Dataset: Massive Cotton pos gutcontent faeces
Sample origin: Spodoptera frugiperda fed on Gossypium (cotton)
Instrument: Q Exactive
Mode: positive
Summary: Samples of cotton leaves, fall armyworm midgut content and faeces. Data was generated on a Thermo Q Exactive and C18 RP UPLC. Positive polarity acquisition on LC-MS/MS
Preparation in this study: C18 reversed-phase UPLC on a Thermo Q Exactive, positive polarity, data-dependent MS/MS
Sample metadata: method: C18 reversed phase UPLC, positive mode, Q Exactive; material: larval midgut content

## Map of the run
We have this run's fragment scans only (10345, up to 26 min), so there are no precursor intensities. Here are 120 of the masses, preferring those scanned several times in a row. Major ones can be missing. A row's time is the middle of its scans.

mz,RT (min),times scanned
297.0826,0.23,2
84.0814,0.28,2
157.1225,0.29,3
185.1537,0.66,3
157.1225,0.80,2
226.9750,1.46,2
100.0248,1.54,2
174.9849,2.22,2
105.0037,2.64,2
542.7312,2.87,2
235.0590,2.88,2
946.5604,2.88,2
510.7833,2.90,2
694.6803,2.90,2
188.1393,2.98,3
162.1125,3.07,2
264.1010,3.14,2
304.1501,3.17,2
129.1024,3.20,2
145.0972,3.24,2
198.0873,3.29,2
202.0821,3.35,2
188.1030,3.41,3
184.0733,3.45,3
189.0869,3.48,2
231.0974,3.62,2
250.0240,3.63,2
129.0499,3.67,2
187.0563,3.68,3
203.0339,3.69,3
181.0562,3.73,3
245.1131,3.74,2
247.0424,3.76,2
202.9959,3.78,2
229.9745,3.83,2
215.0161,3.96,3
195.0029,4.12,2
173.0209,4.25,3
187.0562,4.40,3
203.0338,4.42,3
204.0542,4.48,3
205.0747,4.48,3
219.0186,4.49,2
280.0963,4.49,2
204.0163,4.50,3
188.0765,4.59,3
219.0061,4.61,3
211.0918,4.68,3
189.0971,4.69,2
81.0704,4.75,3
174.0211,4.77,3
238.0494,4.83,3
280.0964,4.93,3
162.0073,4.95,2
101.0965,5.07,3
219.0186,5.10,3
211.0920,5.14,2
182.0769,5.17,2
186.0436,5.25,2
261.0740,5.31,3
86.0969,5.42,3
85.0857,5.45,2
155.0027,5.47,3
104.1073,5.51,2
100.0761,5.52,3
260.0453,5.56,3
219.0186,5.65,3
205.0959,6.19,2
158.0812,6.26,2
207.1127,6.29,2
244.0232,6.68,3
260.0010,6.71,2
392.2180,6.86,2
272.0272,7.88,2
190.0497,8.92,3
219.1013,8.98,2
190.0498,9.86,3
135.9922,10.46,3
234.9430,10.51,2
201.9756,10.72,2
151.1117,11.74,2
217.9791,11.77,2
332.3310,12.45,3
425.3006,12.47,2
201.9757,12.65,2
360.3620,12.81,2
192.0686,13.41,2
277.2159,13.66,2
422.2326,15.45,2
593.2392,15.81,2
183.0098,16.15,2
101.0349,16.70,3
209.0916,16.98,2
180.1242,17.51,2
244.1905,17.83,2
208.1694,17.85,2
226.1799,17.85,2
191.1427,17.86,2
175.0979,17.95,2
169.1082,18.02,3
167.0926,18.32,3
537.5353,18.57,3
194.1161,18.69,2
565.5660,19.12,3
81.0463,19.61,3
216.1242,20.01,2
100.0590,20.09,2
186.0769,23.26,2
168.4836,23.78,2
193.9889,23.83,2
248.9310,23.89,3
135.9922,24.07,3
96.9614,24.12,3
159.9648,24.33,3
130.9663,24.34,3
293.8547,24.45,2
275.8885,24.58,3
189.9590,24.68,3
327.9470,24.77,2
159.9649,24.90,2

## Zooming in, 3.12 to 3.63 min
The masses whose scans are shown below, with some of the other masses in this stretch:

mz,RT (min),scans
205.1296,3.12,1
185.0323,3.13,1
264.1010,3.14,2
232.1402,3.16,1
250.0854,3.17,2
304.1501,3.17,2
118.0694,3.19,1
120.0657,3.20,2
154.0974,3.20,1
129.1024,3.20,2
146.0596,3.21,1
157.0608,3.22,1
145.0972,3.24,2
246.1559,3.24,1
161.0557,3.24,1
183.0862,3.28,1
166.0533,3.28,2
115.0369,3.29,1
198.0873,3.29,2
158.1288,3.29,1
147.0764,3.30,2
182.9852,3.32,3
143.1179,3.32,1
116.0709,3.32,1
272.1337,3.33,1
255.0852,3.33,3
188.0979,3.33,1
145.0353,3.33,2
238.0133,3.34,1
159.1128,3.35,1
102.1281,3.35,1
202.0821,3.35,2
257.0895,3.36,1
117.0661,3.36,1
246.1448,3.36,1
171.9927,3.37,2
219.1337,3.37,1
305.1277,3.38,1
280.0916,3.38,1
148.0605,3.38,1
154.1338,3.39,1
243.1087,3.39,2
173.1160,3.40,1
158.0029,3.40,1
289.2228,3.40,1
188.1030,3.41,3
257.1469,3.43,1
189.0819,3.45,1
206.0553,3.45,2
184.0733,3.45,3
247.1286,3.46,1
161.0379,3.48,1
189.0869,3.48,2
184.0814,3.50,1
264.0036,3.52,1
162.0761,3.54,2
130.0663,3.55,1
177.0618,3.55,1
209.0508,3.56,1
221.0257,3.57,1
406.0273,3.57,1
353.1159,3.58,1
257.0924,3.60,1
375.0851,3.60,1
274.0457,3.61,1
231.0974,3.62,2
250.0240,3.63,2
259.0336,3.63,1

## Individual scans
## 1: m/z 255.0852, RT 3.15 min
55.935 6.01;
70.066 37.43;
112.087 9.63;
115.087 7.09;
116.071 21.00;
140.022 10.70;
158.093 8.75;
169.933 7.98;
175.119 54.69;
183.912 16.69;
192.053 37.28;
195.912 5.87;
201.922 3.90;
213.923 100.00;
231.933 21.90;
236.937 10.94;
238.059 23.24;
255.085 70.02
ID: The ion is C6H16N4O5P+. Likely class: Carboxylic acids and derivatives.
Peaks: 70.066 C4H8N+ loss of C2H8N3O5P; 112.087 C5H10N3+ loss of CH6NO5P; 115.087 C5H11N2O+ loss of CH5N2O4P; 116.071 C5H10NO2+ loss of CH6N3O3P; 158.093 C6H12N3O2+ loss of H4NO3P; 175.119 C6H15N4O2+ loss of HPO3; 192.053 C5H11N3O3P+ loss of CH5NO2; 238.059 C6H13N3O5P+ loss of NH3; 255.085 C6H16N4O5P+ (precursor)

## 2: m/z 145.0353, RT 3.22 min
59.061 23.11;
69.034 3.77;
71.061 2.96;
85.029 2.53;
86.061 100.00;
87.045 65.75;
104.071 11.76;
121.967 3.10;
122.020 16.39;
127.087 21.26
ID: No annotation.

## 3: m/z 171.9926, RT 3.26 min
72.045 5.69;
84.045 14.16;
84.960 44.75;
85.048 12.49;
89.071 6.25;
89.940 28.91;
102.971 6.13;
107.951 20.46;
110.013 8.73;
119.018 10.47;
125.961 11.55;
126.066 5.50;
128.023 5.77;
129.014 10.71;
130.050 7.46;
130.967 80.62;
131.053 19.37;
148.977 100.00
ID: Reads as inorganic or metal-containing ion.

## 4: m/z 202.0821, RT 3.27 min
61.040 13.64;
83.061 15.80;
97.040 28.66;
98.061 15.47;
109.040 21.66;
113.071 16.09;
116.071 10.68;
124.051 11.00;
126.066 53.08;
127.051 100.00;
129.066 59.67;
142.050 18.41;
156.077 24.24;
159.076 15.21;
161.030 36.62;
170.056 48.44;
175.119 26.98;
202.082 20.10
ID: Likely formula C7H11N3O4 ([M+H]+, ion C7H12N3O4+).
Peaks: 83.061 C4H7N2+ loss of C3H5NO4; 97.040 C4H5N2O+ loss of C3H7NO3; 98.061 C5H8NO+ loss of C2H4N2O3; 109.040 C5H5N2O+ loss of C2H7NO3; 113.071 C5H9N2O+ loss of C2H3NO3; 116.071 C5H10NO2+ loss of C2H2N2O2; 124.051 C5H6N3O+ loss of C2H6O3; 126.066 C5H8N3O+ loss of C2H4O3; 127.051 C5H7N2O2+ loss of C2H5NO2; 129.066 C5H9N2O2+ loss of C2H3NO2; 142.050 C6H8NO3+ loss of CH4N2O; 156.077 C6H10N3O2+ loss of CH2O2; 159.076 C6H11N2O3+ loss of HNCO; 170.056 C6H8N3O3+ loss of CH4O; 202.082 C7H12N3O4+ (precursor)

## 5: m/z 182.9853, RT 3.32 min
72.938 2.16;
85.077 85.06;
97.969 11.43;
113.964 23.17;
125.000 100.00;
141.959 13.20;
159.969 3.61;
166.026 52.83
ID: Reads as inorganic or metal-containing ion. A better scan would help confirm this.

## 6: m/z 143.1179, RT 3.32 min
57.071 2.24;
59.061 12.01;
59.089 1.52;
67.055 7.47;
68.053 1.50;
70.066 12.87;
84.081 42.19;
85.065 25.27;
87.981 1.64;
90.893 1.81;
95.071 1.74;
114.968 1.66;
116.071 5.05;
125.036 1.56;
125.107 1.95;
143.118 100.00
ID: The ion is C7H15N2O+.
Peaks: 57.071 C4H9+ loss of C3H6N2O; 59.061 C2H7N2+ loss of C5H8O; 67.055 C5H7+ loss of C2H8N2O; 70.066 C4H8N+ loss of C3H7NO; 84.081 C5H10N+ loss of C2H5NO; 85.065 C5H9O+ loss of C2H6N2; 125.107 C7H13N2+ loss of H2O; 143.118 C7H15N2O+ (precursor)

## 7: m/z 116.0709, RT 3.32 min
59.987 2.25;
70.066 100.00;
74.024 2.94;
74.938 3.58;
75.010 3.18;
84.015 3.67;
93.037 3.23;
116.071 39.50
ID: The ion is C5H10NO2+. Likely class: Carboxylic acids and derivatives. May be an in-source fragment.
Peaks: 70.066 C4H8N+ loss of CH2O2; 116.071 C5H10NO2+ (precursor)

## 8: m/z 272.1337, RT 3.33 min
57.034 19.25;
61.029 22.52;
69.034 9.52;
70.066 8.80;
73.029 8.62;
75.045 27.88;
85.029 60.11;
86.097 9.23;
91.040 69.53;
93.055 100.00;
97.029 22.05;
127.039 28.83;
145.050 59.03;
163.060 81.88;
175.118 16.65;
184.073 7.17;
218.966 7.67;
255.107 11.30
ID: [M+NH4]+ of C9H18O8; a weak lead is 2-(alpha-galactosyl)glycerol, OCC(CO)OC1OC(CO)C(O)C(O)C1O or something close to it. Likely class: Glycerolipids.
Peaks: 57.034 C3H5O+; 61.029 C2H5O2+; 69.034 C4H5O+; 73.029 C3H5O2+; 75.045 C3H7O2+ loss of C6H15NO6; 85.029 C4H5O2+; 91.040 C3H7O3+ loss of C6H15NO5; 93.055 C3H9O3+ loss of C6H13NO5; 97.029 C5H5O2+; 127.039 C6H7O3+; 145.050 C6H9O4+; 163.060 C6H11O5+

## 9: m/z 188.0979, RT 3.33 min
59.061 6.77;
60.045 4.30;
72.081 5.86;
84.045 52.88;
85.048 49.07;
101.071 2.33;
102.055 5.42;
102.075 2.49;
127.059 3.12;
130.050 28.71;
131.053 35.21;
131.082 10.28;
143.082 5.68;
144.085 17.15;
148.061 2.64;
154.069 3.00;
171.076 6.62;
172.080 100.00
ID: Small ions: 59.061 C2H7N2+.

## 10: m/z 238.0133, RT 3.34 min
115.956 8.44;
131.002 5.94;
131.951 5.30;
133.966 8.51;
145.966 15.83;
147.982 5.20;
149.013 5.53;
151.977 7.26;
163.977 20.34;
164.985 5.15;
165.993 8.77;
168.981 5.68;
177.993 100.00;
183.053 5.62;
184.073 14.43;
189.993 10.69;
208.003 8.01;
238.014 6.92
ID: Reads as inorganic or metal-containing ion.

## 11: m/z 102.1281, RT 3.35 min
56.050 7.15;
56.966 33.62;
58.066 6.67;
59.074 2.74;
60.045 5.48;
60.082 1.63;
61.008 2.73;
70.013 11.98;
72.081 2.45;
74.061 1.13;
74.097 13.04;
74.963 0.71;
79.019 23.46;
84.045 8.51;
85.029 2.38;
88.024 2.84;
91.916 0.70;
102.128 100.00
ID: Best ion formula, uncertain: C6H16N+. A better scan would help confirm this.

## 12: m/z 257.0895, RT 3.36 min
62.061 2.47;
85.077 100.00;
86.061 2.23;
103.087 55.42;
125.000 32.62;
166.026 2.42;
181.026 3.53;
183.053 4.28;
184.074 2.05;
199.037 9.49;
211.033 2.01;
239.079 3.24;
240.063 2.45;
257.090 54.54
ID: Likely formula C9H18N2O4 ([M+K]+, ion C9H18KN2O4+). Likely class: Carboxylic acids and derivatives. Another ion of the same compound would help confirm this.
Peaks: 85.077 C4H9N2+ loss of C5H9KO4; 103.087 C4H11N2O+ loss of C5H7KO3; 125.000 C4H6KO2+ loss of C5H12N2O2; 183.053 C6H12KN2O2+ loss of C3H6O2; 199.037 C7H12KO4+ loss of C2H6N2; 257.090 C9H18KN2O4+ (precursor)

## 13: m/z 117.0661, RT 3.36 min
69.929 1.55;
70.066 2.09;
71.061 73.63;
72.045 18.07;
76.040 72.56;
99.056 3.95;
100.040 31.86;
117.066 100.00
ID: The ion is C4H9N2O2+. Likely class: Carboxylic acids and derivatives.
Peaks: 71.061 C3H7N2+ loss of CH2O2; 72.045 C3H6NO+ loss of CH3NO; 76.040 C2H6NO2+ loss of C2H3N; 99.056 C4H7N2O+ loss of H2O; 100.040 C4H6NO2+ loss of NH3; 117.066 C4H9N2O2+ (precursor)

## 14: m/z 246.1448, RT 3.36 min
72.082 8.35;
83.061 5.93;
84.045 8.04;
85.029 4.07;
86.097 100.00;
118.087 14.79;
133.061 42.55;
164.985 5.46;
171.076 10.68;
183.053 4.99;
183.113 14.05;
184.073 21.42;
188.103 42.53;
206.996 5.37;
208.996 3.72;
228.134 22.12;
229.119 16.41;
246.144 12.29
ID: Likely formula C10H19N3O4 ([M+H]+, ion C10H20N3O4+). Likely class: Carboxylic acids and derivatives.
Peaks: 72.082 C4H10N+ loss of C6H10N2O4; 83.061 C4H7N2+ loss of C6H13NO4; 84.045 C4H6NO+ loss of C6H14N2O3; 85.029 C4H5O2+ loss of C6H15N3O2; 86.097 C5H12N+ loss of C5H8N2O4; 118.087 C5H12NO2+ loss of C5H8N2O2; 133.061 C4H9N2O3+ loss of C6H11NO; 171.076 C7H11N2O3+ loss of C3H9NO; 183.113 C9H15N2O2+ loss of CH5NO2; 188.103 C7H14N3O3+ loss of C3H6O; 228.134 C10H18N3O3+ loss of H2O; 229.119 C10H17N2O4+ loss of NH3; 246.144 C10H20N3O4+ (precursor)

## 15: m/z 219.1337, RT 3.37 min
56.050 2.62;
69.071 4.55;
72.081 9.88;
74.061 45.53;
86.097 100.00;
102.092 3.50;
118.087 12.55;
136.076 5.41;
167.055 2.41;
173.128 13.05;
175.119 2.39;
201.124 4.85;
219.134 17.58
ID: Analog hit: Thr-Ile | CCC(C)C(NC(=O)C(N)C(C)O)C(=O)O | [M+H]+ | delta -14.0157 | -CH2. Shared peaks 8, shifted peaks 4. So [M+H]+ of C9H18N2O4. Likely change: one CH2 fewer (demethylated form or lower homolog). The scaffold is a hypothesis.
Peaks: 56.050 C3H6N+ loss of C6H13NO4; 69.071 C5H9+ loss of C4H10N2O4; 72.081 C4H10N+ loss of C5H9NO4; 74.061 C3H8NO+ loss of C6H11NO3; 86.097 C5H12N+ loss of C4H7NO4; 118.087 C5H12NO2+ loss of C4H7NO2; 173.128 C8H17N2O2+ loss of CH2O2; 201.124 C9H17N2O3+ loss of H2O; 219.134 C9H19N2O4+ (precursor)

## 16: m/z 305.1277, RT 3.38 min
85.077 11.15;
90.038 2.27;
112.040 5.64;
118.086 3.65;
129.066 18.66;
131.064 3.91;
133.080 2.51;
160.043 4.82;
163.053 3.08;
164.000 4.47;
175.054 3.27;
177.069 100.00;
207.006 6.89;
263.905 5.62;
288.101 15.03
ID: Likely formula C11H20N4O4S ([M+H]+, ion C11H21N4O4S+). Likely class: Carboxylic acids and derivatives.
Peaks: 85.077 C4H9N2+; 112.040 C5H6NO2+ loss of C6H15N3O2S; 129.066 C5H9N2O2+ loss of C6H12N2O2S; 160.043 C6H10NO2S+ loss of C5H11N3O2; 177.069 C6H13N2O2S+ loss of C5H8N2O2; 288.101 C11H18N3O4S+ loss of NH3

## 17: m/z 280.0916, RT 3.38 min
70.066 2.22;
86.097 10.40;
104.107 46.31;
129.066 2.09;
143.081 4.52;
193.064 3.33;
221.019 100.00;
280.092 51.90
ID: [M+Na]+ of C8H20NO6P, probably Glycero-3-phosphocholine, C[N+](C)(C)CCOP(=O)([O-])OCC(O)CO. Likely class: Glycerophospholipids.
Possible structures for C8H20NO6P [M+Na]+ (probability): Glycero-3-phosphocholine, C[N+](C)(C)CCOP(=O)([O-])OCC(O)CO: 83%; something else: 17%
Peaks: 86.097 C5H12N+ loss of C3H8NaO6P; 104.107 C5H14NO+ choline; 221.019 C5H11NaO6P+ from *CCOP(=O)([O-])OCC(O)CO; 280.092 C8H20NNaO6P+ (precursor)

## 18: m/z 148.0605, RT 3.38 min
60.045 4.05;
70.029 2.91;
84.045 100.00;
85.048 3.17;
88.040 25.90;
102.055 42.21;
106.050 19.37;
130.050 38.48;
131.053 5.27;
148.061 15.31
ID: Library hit: glutamic acid; C5H9NO4; [M+H]+; NC(CCC(=O)O)C(=O)O. Class: Carboxylic acids and derivatives.
Peaks: 84.045 C4H6NO+ loss of CH2O2 + H2O; 102.055 C4H8NO2+ loss of CH2O2; 130.050 C5H8NO3+ loss of H2O; 148.061 C5H10NO4+ (precursor)

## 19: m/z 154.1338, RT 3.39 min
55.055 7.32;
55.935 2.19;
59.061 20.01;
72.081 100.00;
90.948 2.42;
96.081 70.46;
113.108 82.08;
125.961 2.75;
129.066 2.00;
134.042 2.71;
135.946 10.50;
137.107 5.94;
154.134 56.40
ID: The ion is C8H16N3+.
Peaks: 55.055 C4H7+ loss of C4H9N3; 59.061 C2H7N2+ loss of C6H9N; 72.081 C4H10N+ loss of C4H6N2; 96.081 C6H10N+ loss of C2H6N2; 113.108 C6H13N2+ loss of C2H3N; 137.107 C8H13N2+ loss of NH3; 154.134 C8H16N3+ (precursor)

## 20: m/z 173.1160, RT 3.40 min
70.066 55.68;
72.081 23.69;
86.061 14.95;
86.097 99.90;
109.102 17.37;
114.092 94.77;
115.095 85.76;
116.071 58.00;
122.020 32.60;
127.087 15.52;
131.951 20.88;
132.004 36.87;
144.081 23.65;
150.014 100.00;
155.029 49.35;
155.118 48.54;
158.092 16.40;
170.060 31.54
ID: Neutral losses: CH2O2 + H2O to 109.102. Small ions: 158.092 C6H12N3O2+, 127.087 C6H11N2O+, 116.071 C5H10NO2+, 114.092 C6H12NO+, 109.102 C8H13+.

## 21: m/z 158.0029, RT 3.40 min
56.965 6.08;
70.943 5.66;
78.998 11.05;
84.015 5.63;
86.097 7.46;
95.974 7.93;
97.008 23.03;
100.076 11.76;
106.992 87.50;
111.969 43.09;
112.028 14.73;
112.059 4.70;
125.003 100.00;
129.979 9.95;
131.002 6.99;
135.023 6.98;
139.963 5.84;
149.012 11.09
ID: Not annotated.

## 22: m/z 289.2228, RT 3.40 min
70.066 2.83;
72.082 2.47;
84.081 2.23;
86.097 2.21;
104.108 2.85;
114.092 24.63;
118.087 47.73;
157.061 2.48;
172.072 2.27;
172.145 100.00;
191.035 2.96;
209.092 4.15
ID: Small ions: 172.145 C8H18N3O+, 118.087 C5H12NO2+, 114.092 C6H12NO+. Formula candidates: C13H29N4O3+ 0.33.

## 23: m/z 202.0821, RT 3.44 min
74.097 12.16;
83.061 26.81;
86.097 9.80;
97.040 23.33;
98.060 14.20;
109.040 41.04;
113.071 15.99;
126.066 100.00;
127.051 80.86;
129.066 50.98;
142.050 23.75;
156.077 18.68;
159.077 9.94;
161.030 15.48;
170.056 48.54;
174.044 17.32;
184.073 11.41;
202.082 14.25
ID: Likely formula C7H11N3O4 ([M+H]+, ion C7H12N3O4+).
Peaks: 74.097 C4H12N+ loss of C3N2O4; 83.061 C4H7N2+ loss of C3H5NO4; 86.097 C5H12N+ loss of C2N2O4; 97.040 C4H5N2O+ loss of C3H7NO3; 98.060 C5H8NO+ loss of C2H4N2O3; 109.040 C5H5N2O+ loss of C2H7NO3; 113.071 C5H9N2O+ loss of C2H3NO3; 126.066 C5H8N3O+ loss of C2H4O3; 127.051 C5H7N2O2+ loss of C2H5NO2; 129.066 C5H9N2O2+ loss of C2H3NO2; 142.050 C6H8NO3+ loss of CH4N2O; 156.077 C6H10N3O2+ loss of CH2O2; 159.077 C6H11N2O3+ loss of HNCO; 170.056 C6H8N3O3+ loss of CH4O; 202.082 C7H12N3O4+ (precursor)

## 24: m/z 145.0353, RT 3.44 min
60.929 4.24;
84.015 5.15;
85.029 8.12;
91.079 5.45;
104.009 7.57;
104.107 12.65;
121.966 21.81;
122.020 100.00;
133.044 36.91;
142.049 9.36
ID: Unassigned.

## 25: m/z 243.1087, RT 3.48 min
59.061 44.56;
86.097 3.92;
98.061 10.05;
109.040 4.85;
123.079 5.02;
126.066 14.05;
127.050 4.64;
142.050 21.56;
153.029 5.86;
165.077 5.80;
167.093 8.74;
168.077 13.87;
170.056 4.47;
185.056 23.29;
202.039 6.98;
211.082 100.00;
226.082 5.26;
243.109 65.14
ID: The ion is C9H15N4O4+.
Peaks: 59.061 C2H7N2+ loss of C7H8N2O4; 98.061 C5H8NO+ loss of C4H7N3O3; 109.040 C5H5N2O+ loss of C4H10N2O3; 126.066 C5H8N3O+ loss of C4H7NO3; 127.050 C5H7N2O2+ loss of C4H8N2O2; 142.050 C6H8NO3+ loss of C3H7N3O; 153.029 C6H5N2O3+ loss of C3H10N2O; 165.077 C7H9N4O+ loss of C2H6O3; 167.093 C7H11N4O+ loss of C2H4O3; 168.077 C7H10N3O2+ loss of C2H5NO2; 170.056 C6H8N3O3+ loss of C3H7NO; 185.056 C7H9N2O4+ loss of C2H6N2; 211.082 C8H11N4O3+ loss of CH4O; 226.082 C9H12N3O4+ loss of NH3; 243.109 C9H15N4O4+ (precursor)

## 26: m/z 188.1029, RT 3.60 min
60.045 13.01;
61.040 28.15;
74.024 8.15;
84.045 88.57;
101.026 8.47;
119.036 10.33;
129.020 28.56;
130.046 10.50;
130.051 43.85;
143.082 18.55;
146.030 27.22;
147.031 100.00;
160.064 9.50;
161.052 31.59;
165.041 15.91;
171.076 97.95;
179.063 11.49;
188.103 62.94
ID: Likely formula C7H13N3O3 ([M+H]+, ion C7H14N3O3+).
Peaks: 60.045 C2H6NO+ loss of C5H8N2O2; 74.024 C2H4NO2+ loss of C5H10N2O; 84.045 C4H6NO+ loss of C3H8N2O2; 119.036 C7H5NO+•; 130.051 C5H8NO3+ loss of C2H6N2; 143.082 C6H11N2O2+ loss of CH3NO; 171.076 C7H11N2O3+ loss of NH3; 188.103 C7H14N3O3+ (precursor)

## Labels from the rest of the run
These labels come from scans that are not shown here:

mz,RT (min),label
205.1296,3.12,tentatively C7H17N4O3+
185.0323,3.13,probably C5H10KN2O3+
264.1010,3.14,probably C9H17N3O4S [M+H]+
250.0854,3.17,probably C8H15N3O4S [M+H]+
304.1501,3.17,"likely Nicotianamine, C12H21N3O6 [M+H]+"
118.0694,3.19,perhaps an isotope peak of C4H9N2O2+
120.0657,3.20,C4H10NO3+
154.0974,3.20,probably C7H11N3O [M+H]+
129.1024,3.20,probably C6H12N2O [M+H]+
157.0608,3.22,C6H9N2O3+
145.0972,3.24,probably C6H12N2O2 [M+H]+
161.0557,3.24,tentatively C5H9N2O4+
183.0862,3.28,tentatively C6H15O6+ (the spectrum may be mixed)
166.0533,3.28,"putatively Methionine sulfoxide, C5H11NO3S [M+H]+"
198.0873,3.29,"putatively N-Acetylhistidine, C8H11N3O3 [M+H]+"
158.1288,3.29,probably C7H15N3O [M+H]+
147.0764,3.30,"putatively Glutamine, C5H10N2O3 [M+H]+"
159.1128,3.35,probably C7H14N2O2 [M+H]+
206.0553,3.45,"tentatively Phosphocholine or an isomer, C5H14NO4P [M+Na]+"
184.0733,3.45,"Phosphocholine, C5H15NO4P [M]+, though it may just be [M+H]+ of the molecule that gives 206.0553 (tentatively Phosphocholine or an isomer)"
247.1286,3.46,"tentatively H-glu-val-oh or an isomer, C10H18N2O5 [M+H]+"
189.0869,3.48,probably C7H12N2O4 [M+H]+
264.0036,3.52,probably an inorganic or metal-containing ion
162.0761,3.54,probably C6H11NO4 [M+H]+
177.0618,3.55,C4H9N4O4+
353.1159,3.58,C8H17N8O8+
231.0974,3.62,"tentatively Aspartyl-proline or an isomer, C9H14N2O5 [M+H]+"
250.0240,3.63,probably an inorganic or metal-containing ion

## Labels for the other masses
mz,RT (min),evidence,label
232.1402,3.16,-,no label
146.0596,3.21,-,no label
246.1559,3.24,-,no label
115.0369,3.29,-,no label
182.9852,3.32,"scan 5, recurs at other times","probably an inorganic or metal-containing ion (perhaps background, or a peak's tail)"
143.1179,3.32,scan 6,C7H15N2O+
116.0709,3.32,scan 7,C5H10NO2+
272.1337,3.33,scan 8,"tentatively 2-(alpha-galactosyl)glycerol or an isomer, C9H18O8 [M+NH4]+"
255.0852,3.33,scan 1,C6H16N4O5P+
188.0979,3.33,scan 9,no label
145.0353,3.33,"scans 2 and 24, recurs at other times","no label (perhaps background, or a peak's tail)"
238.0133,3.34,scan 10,probably an inorganic or metal-containing ion
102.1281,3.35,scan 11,tentatively C6H16N+
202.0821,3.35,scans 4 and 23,probably C7H11N3O4 [M+H]+
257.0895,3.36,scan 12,probably C9H18N2O4 [M+K]+
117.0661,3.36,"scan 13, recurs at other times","C4H9N2O2+ (perhaps background, or a peak's tail)"
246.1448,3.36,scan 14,probably C10H19N3O4 [M+H]+
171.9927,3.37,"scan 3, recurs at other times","probably an inorganic or metal-containing ion (perhaps background, or a peak's tail)"
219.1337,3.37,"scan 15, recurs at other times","probably C9H18N2O4 [M+H]+ (perhaps background, or a peak's tail)"
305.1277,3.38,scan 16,probably C11H20N4O4S [M+H]+
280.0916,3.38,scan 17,"likely Glycero-3-phosphocholine, C8H20NO6P [M+Na]+"
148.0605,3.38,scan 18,"putatively glutamic acid, C5H9NO4 [M+H]+"
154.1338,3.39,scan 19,C8H16N3+
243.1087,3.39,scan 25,C9H15N4O4+
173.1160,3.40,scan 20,no label
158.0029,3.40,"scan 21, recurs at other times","no label (perhaps background, or a peak's tail)"
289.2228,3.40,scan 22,no label
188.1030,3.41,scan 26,probably C7H13N3O3 [M+H]+
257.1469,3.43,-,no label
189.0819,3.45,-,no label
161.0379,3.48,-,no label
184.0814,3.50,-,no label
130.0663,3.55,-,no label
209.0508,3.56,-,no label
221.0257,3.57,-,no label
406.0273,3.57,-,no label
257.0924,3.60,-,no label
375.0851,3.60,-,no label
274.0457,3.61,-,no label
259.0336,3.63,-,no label